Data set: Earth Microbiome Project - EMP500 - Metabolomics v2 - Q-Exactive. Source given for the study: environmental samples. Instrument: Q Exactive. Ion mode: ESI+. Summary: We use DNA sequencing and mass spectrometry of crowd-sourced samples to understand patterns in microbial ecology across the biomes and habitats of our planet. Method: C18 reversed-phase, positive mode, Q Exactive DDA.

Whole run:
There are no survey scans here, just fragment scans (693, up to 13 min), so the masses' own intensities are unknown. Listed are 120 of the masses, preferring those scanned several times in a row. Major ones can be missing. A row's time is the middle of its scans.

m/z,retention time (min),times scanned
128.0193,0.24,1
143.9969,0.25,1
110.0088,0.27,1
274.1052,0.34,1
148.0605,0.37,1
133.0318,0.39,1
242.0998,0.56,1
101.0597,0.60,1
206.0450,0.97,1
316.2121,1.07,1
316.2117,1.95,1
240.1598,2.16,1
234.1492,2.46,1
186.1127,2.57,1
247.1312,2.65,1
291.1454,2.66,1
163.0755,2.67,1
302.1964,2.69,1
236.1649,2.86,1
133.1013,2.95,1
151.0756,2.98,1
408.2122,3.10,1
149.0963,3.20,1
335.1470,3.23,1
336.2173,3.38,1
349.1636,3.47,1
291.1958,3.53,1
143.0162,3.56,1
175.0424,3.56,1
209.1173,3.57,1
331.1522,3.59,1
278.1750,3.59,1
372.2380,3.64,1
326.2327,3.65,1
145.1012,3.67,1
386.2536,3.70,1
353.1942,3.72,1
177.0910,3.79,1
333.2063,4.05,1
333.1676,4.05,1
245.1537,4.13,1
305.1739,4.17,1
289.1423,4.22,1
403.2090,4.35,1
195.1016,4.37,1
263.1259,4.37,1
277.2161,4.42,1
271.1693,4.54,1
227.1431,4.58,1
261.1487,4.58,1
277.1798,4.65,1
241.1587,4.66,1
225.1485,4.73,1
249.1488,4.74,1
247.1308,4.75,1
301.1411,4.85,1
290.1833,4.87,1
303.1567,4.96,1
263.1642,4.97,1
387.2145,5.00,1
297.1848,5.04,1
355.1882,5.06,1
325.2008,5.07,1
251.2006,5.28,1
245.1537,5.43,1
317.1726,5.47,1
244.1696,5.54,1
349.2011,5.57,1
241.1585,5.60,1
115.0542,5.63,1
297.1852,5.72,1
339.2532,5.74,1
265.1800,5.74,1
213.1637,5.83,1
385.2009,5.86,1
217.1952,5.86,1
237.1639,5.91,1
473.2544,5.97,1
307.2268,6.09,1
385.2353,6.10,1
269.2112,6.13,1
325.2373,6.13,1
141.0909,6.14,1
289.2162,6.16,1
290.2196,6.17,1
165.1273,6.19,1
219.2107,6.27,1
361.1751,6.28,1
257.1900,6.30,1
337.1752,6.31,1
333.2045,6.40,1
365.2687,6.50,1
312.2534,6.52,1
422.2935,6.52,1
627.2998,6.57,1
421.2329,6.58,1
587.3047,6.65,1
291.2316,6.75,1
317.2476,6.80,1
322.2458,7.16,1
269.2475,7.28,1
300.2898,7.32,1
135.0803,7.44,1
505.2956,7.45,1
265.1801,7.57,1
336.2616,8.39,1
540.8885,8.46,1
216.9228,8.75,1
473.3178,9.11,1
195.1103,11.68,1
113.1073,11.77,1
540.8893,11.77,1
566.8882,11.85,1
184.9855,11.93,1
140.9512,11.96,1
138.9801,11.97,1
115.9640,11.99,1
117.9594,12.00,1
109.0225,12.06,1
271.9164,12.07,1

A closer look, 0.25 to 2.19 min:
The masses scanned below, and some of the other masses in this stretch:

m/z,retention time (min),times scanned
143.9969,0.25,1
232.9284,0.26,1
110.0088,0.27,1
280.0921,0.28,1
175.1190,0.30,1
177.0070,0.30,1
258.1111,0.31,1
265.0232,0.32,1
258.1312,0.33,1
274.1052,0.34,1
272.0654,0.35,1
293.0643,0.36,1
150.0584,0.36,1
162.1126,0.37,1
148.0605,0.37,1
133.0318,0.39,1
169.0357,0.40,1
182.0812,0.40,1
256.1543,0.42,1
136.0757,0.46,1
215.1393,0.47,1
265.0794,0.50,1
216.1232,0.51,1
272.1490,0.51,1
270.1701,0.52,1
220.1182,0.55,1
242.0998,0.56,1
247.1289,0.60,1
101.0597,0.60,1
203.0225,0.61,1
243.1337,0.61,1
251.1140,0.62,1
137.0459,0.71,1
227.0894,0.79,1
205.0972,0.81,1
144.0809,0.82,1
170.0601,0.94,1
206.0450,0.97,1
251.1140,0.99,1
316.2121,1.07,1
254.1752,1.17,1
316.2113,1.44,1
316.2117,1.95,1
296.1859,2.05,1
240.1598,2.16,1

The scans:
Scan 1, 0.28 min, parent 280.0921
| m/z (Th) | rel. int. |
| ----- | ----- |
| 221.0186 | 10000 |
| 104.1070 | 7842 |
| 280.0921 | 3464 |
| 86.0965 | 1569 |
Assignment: [M+Na]+ of C8H20NO6P: Glycero-3-phosphocholine, C[N+](C)(C)CCOP(=O)([O-])OCC(O)CO. Likely class: Glycerophospholipids.
Peaks:
  280.0921 C8H20NNaO6P+ (precursor)
  221.0186 C5H11NaO6P+ (*CCOP(=O)([O-])OCC(O)CO)
  104.1070 C5H14NO+ choline
  86.0965 C5H12N+ (loss of C3H8NaO6P)
Ranked candidates for C8H20NO6P [M+Na]+:
  Glycero-3-phosphocholine, C[N+](C)(C)CCOP(=O)([O-])OCC(O)CO 98%
  none of these 2%

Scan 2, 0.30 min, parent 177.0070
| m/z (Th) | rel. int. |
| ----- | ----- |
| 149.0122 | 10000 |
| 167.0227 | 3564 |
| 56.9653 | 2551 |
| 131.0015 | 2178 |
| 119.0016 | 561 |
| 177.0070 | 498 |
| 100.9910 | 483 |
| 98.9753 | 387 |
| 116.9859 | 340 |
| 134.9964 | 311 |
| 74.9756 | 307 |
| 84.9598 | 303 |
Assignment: Likely calcium adduct ion: CaC4H9O5+.

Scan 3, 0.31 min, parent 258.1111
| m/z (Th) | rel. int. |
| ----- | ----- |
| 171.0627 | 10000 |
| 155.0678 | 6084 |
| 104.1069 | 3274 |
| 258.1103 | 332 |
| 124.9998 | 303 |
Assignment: Appears at about the same time as scan 1, and the two masses fit one molecule, C8H20NO6P, as [M+Na]+ there and [M+H]+ here. That would make the ion C8H21NO6P+.

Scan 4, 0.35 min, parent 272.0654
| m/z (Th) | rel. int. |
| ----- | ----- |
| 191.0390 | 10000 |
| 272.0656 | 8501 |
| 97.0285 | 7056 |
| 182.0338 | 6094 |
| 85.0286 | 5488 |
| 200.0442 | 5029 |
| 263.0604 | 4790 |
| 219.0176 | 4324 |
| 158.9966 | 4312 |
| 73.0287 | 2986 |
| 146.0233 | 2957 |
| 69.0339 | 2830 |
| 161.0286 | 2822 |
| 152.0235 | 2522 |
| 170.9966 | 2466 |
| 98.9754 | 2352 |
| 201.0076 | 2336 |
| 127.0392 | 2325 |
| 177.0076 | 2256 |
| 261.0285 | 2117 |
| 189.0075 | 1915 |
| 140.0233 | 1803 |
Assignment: Losses from the precursor: C5H8O4 to 140.0233. Fragments with one fitting formula: 127.0392 C6H7O3+, 97.0285 C5H5O2+, 85.0286 C4H5O2+, 73.0287 C3H5O2+, 69.0339 C4H5O+.

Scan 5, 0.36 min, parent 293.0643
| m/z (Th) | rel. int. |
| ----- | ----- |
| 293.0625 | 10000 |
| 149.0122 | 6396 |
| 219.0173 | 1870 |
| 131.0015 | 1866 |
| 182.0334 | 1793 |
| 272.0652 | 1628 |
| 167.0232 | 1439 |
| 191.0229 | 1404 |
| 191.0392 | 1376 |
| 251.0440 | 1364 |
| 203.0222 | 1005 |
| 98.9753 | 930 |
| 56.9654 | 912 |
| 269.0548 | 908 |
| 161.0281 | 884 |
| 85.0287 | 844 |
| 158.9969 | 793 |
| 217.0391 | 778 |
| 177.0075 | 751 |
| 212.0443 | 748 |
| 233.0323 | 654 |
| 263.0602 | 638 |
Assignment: Fragments with one fitting formula: 85.0287 C4H5O2+.

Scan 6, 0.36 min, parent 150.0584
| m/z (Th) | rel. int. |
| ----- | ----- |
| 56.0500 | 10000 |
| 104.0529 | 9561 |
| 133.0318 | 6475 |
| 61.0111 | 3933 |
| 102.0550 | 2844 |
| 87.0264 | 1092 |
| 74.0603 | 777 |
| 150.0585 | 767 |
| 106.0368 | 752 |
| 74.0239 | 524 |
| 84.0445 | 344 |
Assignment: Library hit: Methionine; C5H11NO2S; [M+H]+; CSCCC(N)C(=O)O. Stereochemistry is not determined. Belongs to Organic acids and derivatives / Carboxylic acids and derivatives.
Peaks:
  150.0585 C5H12NO2S+ (precursor)
  133.0318 C5H9O2S+ (loss of NH3)
  104.0529 C4H10NS+ (loss of CH2O2)
  102.0550 C4H8NO2+ (loss of CH4S)
  87.0264 C4H7S+ (loss of CH5NO2)
  84.0445 C4H6NO+
  74.0603 C3H8NO+ (loss of C2H4OS)
  74.0239 C2H4NO2+ (loss of C3H8S)
  61.0111 C2H5S+ (loss of C3H7NO2)
  56.0500 C3H6N+ (loss of C2H6O2S)

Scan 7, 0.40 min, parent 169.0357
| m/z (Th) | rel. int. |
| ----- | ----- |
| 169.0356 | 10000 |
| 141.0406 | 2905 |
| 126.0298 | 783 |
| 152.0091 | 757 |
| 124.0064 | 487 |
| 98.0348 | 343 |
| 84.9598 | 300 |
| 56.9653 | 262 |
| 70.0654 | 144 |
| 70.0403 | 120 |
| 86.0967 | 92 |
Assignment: Tentative: Uric acid (C5H4N4O3, [M+H]+), O=c1[nH]c(=O)c2[nH]c(=O)[nH]c2[nH]1, or a close isomer. (Organoheterocyclic compounds > Imidazopyrimidines).
Peaks:
  169.0356 C5H5N4O3+ (precursor)
  141.0406 C4H5N4O2+ (loss of CO)
  126.0298 C4H4N3O2+ (loss of HNCO)
  98.0348 C3H4N3O+ (loss of C2HNO2)

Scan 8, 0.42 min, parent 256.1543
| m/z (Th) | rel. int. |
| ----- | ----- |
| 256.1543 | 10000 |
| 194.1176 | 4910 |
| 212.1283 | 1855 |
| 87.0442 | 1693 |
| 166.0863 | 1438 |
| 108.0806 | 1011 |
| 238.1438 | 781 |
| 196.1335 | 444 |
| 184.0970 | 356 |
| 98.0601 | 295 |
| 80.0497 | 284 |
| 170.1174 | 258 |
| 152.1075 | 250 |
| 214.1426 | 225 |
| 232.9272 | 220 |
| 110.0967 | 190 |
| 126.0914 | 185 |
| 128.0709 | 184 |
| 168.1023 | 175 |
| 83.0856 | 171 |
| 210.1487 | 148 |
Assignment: Composition C13H22NO4+; not identified further.
Peaks:
  256.1543 C13H22NO4+ (precursor)
  238.1438 C13H20NO3+ (loss of H2O)
  212.1283 C11H18NO3+ (loss of C2H4O)
  196.1335 C11H18NO2+ (loss of C2H4O2)
  194.1176 C11H16NO2+ (loss of C2H6O2)
  184.0970 C9H14NO3+ (loss of C4H8O)
  170.1174 C9H16NO2+ (loss of C4H6O2)
  166.0863 C9H12NO2+ (loss of C4H10O2)
  152.1075 C9H14NO+ (loss of C4H8O3)
  108.0806 C7H10N+ (loss of C6H12O4)
  98.0601 C5H8NO+ (loss of C8H14O3)
  87.0442 C4H7O2+ (loss of C9H15NO2)
  80.0497 C5H6N+ (loss of C8H16O4)

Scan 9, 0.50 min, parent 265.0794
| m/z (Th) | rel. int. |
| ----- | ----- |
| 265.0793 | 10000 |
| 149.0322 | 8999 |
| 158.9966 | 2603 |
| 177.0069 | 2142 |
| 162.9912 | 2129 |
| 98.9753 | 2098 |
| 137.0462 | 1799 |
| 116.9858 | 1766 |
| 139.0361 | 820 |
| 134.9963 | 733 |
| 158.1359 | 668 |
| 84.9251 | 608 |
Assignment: [M+Na]+ of C10H14N2O5, probably Thymidine, Cc1cn(C2CC(O)C(CO)O2)c(=O)[nH]c1=O.
Peaks:
  265.0793 C10H14N2NaO5+ (precursor)
  149.0322 C5H6N2NaO2+ (loss of C5H8O3)
  139.0361 C5H8NaO3+ (loss of C5H6N2O2)
  137.0462 C7H7NO2+•
Ranked candidates for C10H14N2O5 [M+Na]+:
  Thymidine, Cc1cn(C2CC(O)C(CO)O2)c(=O)[nH]c1=O 78%
  none of these 22%

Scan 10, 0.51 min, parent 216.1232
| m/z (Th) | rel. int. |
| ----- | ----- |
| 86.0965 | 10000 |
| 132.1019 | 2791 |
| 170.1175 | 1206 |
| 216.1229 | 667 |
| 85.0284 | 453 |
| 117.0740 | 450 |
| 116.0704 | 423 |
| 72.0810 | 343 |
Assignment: C10H18NO4+; most likely C10H17NO4 as [M+H]+. No structure assigned. Likely class: Carboxylic acids and derivatives.
Peaks:
  216.1229 C10H18NO4+ (precursor)
  170.1175 C9H16NO2+ (loss of CH2O2)
  132.1019 C6H14NO2+ (loss of C4H4O2)
  116.0704 C5H10NO2+ (loss of C5H8O2)
  86.0965 C5H12N+ (loss of C5H6O4)
  85.0284 C4H5O2+ (loss of C6H13NO2)
Ranked candidates for C10H17NO4 [M+H]+:
  4-methyl-2-(4-oxobutanoylamino)pentanoic acid, CC(C)CC(NC(=O)CCC=O)C(=O)O 26%
  CCC(C)C(NC(=O)CCC=O)C(=O)O (in silico) 11%
  none of these 63%

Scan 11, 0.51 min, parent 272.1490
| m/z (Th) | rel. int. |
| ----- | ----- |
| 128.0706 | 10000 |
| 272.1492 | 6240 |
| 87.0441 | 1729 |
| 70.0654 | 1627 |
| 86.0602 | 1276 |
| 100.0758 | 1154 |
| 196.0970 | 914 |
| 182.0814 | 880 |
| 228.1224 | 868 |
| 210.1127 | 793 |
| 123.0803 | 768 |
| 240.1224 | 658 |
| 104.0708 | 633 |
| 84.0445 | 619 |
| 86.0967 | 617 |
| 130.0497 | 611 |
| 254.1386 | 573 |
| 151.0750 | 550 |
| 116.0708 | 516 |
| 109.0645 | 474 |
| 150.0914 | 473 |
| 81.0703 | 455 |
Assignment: Composition C13H22NO5+; not identified further.
Peaks:
  272.1492 C13H22NO5+ (precursor)
  254.1386 C13H20NO4+ (loss of H2O)
  240.1224 C12H18NO4+ (loss of CH4O)
  228.1224 C11H18NO4+ (loss of C2H4O)
  210.1127 C11H16NO3+ (loss of C2H6O2)
  196.0970 C10H14NO3+ (loss of C3H8O2)
  182.0814 C9H12NO3+ (loss of C4H10O2)
  151.0750 C9H11O2+ (loss of C4H11NO3)
  150.0914 C9H12NO+ (loss of C4H10O4)
  130.0497 C5H8NO3+ (loss of C8H14O2)
  128.0706 C6H10NO2+ (loss of C7H12O3)
  123.0803 C8H11O+ (loss of C5H11NO4)
  116.0708 C5H10NO2+ (loss of C8H12O3)
  109.0645 C7H9O+ (loss of C6H13NO4)
  104.0708 C4H10NO2+ (loss of C9H12O3)
  100.0758 C5H10NO+ (loss of C8H12O4)
  87.0441 C4H7O2+ (loss of C9H15NO3)
  86.0967 C5H12N+ (loss of C8H10O5)
  86.0602 C4H8NO+ (loss of C9H14O4)
  84.0445 C4H6NO+ (loss of C9H16O4)
  81.0703 C6H9+ (loss of C7H13NO5)
  70.0654 C4H8N+

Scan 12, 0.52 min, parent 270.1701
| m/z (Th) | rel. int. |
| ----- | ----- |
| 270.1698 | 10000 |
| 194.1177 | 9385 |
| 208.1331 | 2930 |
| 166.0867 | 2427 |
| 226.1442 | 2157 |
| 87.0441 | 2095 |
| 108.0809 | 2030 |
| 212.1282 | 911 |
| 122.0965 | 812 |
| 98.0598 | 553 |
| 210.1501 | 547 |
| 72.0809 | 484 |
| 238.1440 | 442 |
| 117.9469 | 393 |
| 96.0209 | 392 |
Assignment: Composition C14H24NO4+; not identified further.
Peaks:
  270.1698 C14H24NO4+ (precursor)
  238.1440 C13H20NO3+ (loss of CH4O)
  226.1442 C12H20NO3+ (loss of C2H4O)
  212.1282 C11H18NO3+ (loss of C3H6O)
  208.1331 C12H18NO2+ (loss of C2H6O2)
  194.1177 C11H16NO2+ (loss of C3H8O2)
  166.0867 C9H12NO2+ (loss of C5H12O2)
  122.0965 C8H12N+ (loss of C6H12O4)
  108.0809 C7H10N+ (loss of C7H14O4)
  98.0598 C5H8NO+ (loss of C9H16O3)
  87.0441 C4H7O2+ (loss of C10H17NO2)
  72.0809 C4H10N+ (loss of C10H14O4)

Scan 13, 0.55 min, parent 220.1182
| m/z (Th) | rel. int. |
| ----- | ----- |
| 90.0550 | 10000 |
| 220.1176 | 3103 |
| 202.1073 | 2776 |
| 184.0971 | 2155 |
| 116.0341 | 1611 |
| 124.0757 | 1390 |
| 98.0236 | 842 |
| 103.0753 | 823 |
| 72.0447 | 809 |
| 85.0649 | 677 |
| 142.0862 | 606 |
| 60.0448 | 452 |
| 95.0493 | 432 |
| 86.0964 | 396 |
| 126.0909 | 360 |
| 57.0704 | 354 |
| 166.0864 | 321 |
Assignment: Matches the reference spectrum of pantothenic acid. Formula C9H17NO5, ion [M+H]+, structure CC(C)(CO)C(O)C(=O)NCCC(=O)O. Class: Organooxygen compounds.
Peaks:
  220.1176 C9H18NO5+ (precursor)
  202.1073 C9H16NO4+ (loss of H2O)
  184.0971 C9H14NO3+ (loss of 2 H2O)
  166.0864 C9H12NO2+ (loss of 3 H2O)
  142.0862 C7H12NO2+ (loss of C2H6O3)
  124.0757 C7H10NO+
  116.0341 C4H6NO3+ (*C(=O)NCCC(=O)O)
  103.0753 C5H11O2+ (*C(O)C(C)(C)CO)
  98.0236 C4H4NO2+
  95.0493 C6H7O+
  90.0550 C3H8NO2+ (loss of C6H10O3)
  86.0964 C5H12N+ (loss of C4H6O5)
  85.0649 C5H9O+ (loss of C4H9NO4)
  72.0447 C3H6NO+ (loss of C6H12O4)
  57.0704 C4H9+ (loss of C5H9NO5)

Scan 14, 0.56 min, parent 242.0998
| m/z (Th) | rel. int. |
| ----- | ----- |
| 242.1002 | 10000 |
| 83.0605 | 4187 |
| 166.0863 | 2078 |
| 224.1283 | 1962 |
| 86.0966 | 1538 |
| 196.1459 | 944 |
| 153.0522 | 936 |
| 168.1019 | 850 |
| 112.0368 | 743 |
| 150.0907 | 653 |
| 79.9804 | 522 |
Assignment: Comes out with scan 13, and together they fit one molecule, C9H17NO5, as [M+H]+ there and [M+Na]+ here. The ion is then C9H17NNaO5+.

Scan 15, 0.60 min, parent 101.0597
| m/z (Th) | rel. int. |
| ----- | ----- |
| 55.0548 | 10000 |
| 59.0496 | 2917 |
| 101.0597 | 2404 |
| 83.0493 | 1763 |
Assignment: Composition C5H9O2+; not identified further. May be an in-source fragment.
Peaks:
  101.0597 C5H9O2+ (precursor)
  83.0493 C5H7O+ (loss of H2O)
  59.0496 C3H7O+ (loss of C2H2O)
  55.0548 C4H7+ (loss of CH2O2)

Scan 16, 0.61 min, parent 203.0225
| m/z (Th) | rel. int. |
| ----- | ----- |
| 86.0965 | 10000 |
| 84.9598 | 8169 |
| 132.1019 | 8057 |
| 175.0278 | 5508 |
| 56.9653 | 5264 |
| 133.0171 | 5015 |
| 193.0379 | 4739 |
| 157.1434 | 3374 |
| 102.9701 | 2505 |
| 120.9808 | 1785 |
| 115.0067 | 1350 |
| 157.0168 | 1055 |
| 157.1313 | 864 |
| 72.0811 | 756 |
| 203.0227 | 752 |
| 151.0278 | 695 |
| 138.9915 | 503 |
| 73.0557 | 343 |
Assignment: Likely calcium adduct ion: CaC6H11O5+.

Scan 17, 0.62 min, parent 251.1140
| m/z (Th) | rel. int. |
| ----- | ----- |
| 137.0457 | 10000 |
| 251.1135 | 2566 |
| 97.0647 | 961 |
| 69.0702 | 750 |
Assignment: C11H15N4O3+; most likely C11H14N4O3 as [M+H]+. No structure assigned.
Peaks:
  251.1135 C11H15N4O3+ (precursor)
  137.0457 C5H5N4O+ (loss of C6H10O2)
  97.0647 C6H9O+ (loss of C5H6N4O2)
  69.0702 C5H9+ (loss of C6H6N4O3)
Ranked candidates for C11H14N4O3 [M+H]+:
  O=C(O)CCCCCn1cnc2c(=O)[nH]cnc21 (in silico) 18%
  Aristeromycin M, CC1CC(n2cnc3c(=O)[nH]cnc32)C(O)C1O 6%
  none of these 76%

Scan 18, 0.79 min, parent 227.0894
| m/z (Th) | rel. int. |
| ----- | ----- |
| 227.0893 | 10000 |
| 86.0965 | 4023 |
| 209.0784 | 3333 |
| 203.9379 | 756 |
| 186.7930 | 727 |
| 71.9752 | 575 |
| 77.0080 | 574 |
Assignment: Losses from the precursor: H2O to 209.0784.

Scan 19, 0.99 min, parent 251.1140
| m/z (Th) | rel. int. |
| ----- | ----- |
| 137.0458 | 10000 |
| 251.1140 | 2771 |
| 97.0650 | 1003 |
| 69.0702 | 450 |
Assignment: C11H15N4O3+; most likely C11H14N4O3 as [M+H]+. No structure assigned.
Peaks:
  251.1140 C11H15N4O3+ (precursor)
  137.0458 C5H5N4O+ (loss of C6H10O2)
  97.0650 C6H9O+ (loss of C5H6N4O2)
  69.0702 C5H9+ (loss of C6H6N4O3)
Ranked candidates for C11H14N4O3 [M+H]+:
  O=C(O)CCCCCn1cnc2c(=O)[nH]cnc21 (in silico) 18%
  Aristeromycin M, CC1CC(n2cnc3c(=O)[nH]cnc32)C(O)C1O 6%
  none of these 76%

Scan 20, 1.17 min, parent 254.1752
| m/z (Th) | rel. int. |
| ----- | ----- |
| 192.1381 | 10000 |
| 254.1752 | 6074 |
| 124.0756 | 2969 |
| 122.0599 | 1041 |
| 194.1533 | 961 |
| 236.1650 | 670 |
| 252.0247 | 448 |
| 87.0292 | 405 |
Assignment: C14H24NO3+; most likely C14H23NO3 as [M+H]+. No structure assigned.
Peaks:
  254.1752 C14H24NO3+ (precursor)
  236.1650 C14H22NO2+ (loss of H2O)
  194.1533 C12H20NO+ (loss of C2H4O2)
  192.1381 C12H18NO+ (loss of C2H6O2)
  124.0756 C7H10NO+ (loss of C7H14O2)
  122.0599 C7H8NO+ (loss of C7H16O2)

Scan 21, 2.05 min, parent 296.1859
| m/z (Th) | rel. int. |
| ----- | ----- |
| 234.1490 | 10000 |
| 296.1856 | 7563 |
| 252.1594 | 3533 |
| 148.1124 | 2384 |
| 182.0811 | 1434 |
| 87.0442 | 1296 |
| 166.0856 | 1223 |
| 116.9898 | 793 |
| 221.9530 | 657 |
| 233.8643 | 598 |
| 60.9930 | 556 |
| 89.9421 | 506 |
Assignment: Tentative composition C16H26NO4+.
Peaks:
  296.1856 C16H26NO4+ (precursor)
  252.1594 C14H22NO3+ (loss of C2H4O)
  234.1490 C14H20NO2+ (loss of C2H6O2)
  182.0811 C9H12NO3+ (loss of C7H14O)
  166.0856 C9H12NO2+ (loss of C7H14O2)
  148.1124 C10H14N+ (loss of C6H12O4)
  87.0442 C4H7O2+
  60.9930 CHO3+
Ranked candidates for C16H25NO4 [M+H]+:
  Serratanidine, CC1(O)CC(O)C23CCCN4CCCC42C(=O)CC3C1O 11%
  CCON=C(CC)C1=C(O)CC2(CCC(C)CC2)OC1=O 9%
  CCCC(=NOCC)C1=C(O)CC2(CCC(C)C2)OC1=O 7%
  CCCC(=NOCC)C1C(=O)CC2(CCC(C)C2)OC1=O 6%
  none of these 67%

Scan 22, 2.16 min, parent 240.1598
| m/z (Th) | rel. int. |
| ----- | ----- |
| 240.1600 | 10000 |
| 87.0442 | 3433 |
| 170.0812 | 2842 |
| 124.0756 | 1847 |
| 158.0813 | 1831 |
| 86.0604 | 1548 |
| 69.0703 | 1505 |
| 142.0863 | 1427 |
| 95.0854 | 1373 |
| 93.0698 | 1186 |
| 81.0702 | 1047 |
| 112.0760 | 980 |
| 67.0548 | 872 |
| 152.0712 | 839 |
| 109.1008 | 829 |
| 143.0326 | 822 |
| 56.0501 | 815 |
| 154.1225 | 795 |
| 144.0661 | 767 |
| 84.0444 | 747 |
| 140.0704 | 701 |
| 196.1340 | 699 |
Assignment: Tentative composition C13H22NO3+.
Peaks:
  240.1600 C13H22NO3+ (precursor)
  196.1340 C11H18NO2+ (loss of C2H4O)
  170.0812 C8H12NO3+ (loss of C5H10)
  158.0813 C7H12NO3+ (loss of C6H10)
  154.1225 C9H16NO+ (loss of C4H6O2)
  152.0712 C8H10NO2+ (loss of C5H12O)
  144.0661 C6H10NO3+ (loss of C7H12)
  142.0863 C7H12NO2+ (loss of C6H10O)
  140.0704 C7H10NO2+ (loss of C6H12O)
  124.0756 C7H10NO+ (loss of C6H12O2)
  112.0760 C6H10NO+ (loss of C7H12O2)
  109.1008 C8H13+ (loss of C5H9NO3)
  95.0854 C7H11+ (loss of C6H11NO3)
  93.0698 C7H9+ (loss of C6H13NO3)
  87.0442 C4H7O2+ (loss of C9H15NO)
  86.0604 C4H8NO+ (loss of C9H14O2)
  84.0444 C4H6NO+ (loss of C9H16O2)
  81.0702 C6H9+ (loss of C7H13NO3)
  69.0703 C5H9+ (loss of C8H13NO3)
  67.0548 C5H7+ (loss of C8H15NO3)
  56.0501 C3H6N+ (loss of C10H16O3)

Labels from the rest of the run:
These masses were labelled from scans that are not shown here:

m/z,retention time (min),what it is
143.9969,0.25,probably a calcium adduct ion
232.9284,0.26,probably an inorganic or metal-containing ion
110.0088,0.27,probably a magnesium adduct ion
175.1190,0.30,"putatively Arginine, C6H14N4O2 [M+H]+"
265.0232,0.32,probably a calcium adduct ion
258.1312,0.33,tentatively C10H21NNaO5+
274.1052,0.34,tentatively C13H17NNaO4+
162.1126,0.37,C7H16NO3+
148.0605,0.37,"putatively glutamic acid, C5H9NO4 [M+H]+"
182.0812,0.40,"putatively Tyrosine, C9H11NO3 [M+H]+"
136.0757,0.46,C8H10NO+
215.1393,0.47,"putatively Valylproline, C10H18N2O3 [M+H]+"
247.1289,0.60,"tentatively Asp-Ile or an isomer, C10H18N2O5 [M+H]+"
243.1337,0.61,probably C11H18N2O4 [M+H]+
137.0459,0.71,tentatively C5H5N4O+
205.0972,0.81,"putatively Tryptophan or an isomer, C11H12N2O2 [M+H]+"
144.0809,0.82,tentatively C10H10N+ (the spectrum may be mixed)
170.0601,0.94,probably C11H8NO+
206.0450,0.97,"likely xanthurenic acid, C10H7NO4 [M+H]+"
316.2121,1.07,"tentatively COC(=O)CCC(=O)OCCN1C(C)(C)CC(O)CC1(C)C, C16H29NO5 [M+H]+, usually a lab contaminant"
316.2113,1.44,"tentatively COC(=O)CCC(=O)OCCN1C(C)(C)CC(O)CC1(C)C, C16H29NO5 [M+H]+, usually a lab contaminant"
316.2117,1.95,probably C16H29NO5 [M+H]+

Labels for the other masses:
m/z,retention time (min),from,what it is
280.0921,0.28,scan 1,"Glycero-3-phosphocholine, C8H20NO6P [M+Na]+"
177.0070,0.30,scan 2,probably a calcium adduct ion
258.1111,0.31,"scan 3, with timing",probably [M+H]+ of the molecule that gives 280.0921 (Glycero-3-phosphocholine)
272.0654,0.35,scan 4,unassigned
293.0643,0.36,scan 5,unassigned
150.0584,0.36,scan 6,"putatively Methionine, C5H11NO2S [M+H]+"
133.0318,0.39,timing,probably [M+H-NH3]+ of the molecule that gives 150.0584 (putatively Methionine)
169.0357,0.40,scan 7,"tentatively Uric acid or an isomer, C5H4N4O3 [M+H]+"
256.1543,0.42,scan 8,C13H22NO4+
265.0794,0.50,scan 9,"likely Thymidine, C10H14N2O5 [M+Na]+"
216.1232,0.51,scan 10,probably C10H17NO4 [M+H]+
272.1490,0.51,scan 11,C13H22NO5+
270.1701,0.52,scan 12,C14H24NO4+
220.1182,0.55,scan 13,"putatively pantothenic acid, C9H17NO5 [M+H]+"
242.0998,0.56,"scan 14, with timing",probably [M+Na]+ of the molecule that gives 220.1182 (putatively pantothenic acid)
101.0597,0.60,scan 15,C5H9O2+
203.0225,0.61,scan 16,probably a calcium adduct ion
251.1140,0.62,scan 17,probably C11H14N4O3 [M+H]+
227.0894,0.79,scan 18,unassigned
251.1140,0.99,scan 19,probably C11H14N4O3 [M+H]+
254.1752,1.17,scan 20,probably C14H23NO3 [M+H]+
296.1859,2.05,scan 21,tentatively C16H26NO4+
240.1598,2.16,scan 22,tentatively C13H22NO3+

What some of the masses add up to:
- At 0.28 min, 2 masses probably come from one molecule, Glycero-3-phosphocholine (C8H20NO6P): 280.0921 [M+Na]+ and 258.1111 [M+H]+.
- At 0.36 min, 2 masses probably come from one molecule, putatively Methionine (C5H11NO2S): 150.0584 [M+H]+ and 133.0318 [M+H-NH3]+.
- At 0.55 min, 2 masses probably come from one molecule, putatively pantothenic acid (C9H17NO5): 220.1182 [M+H]+ and 242.0998 [M+Na]+.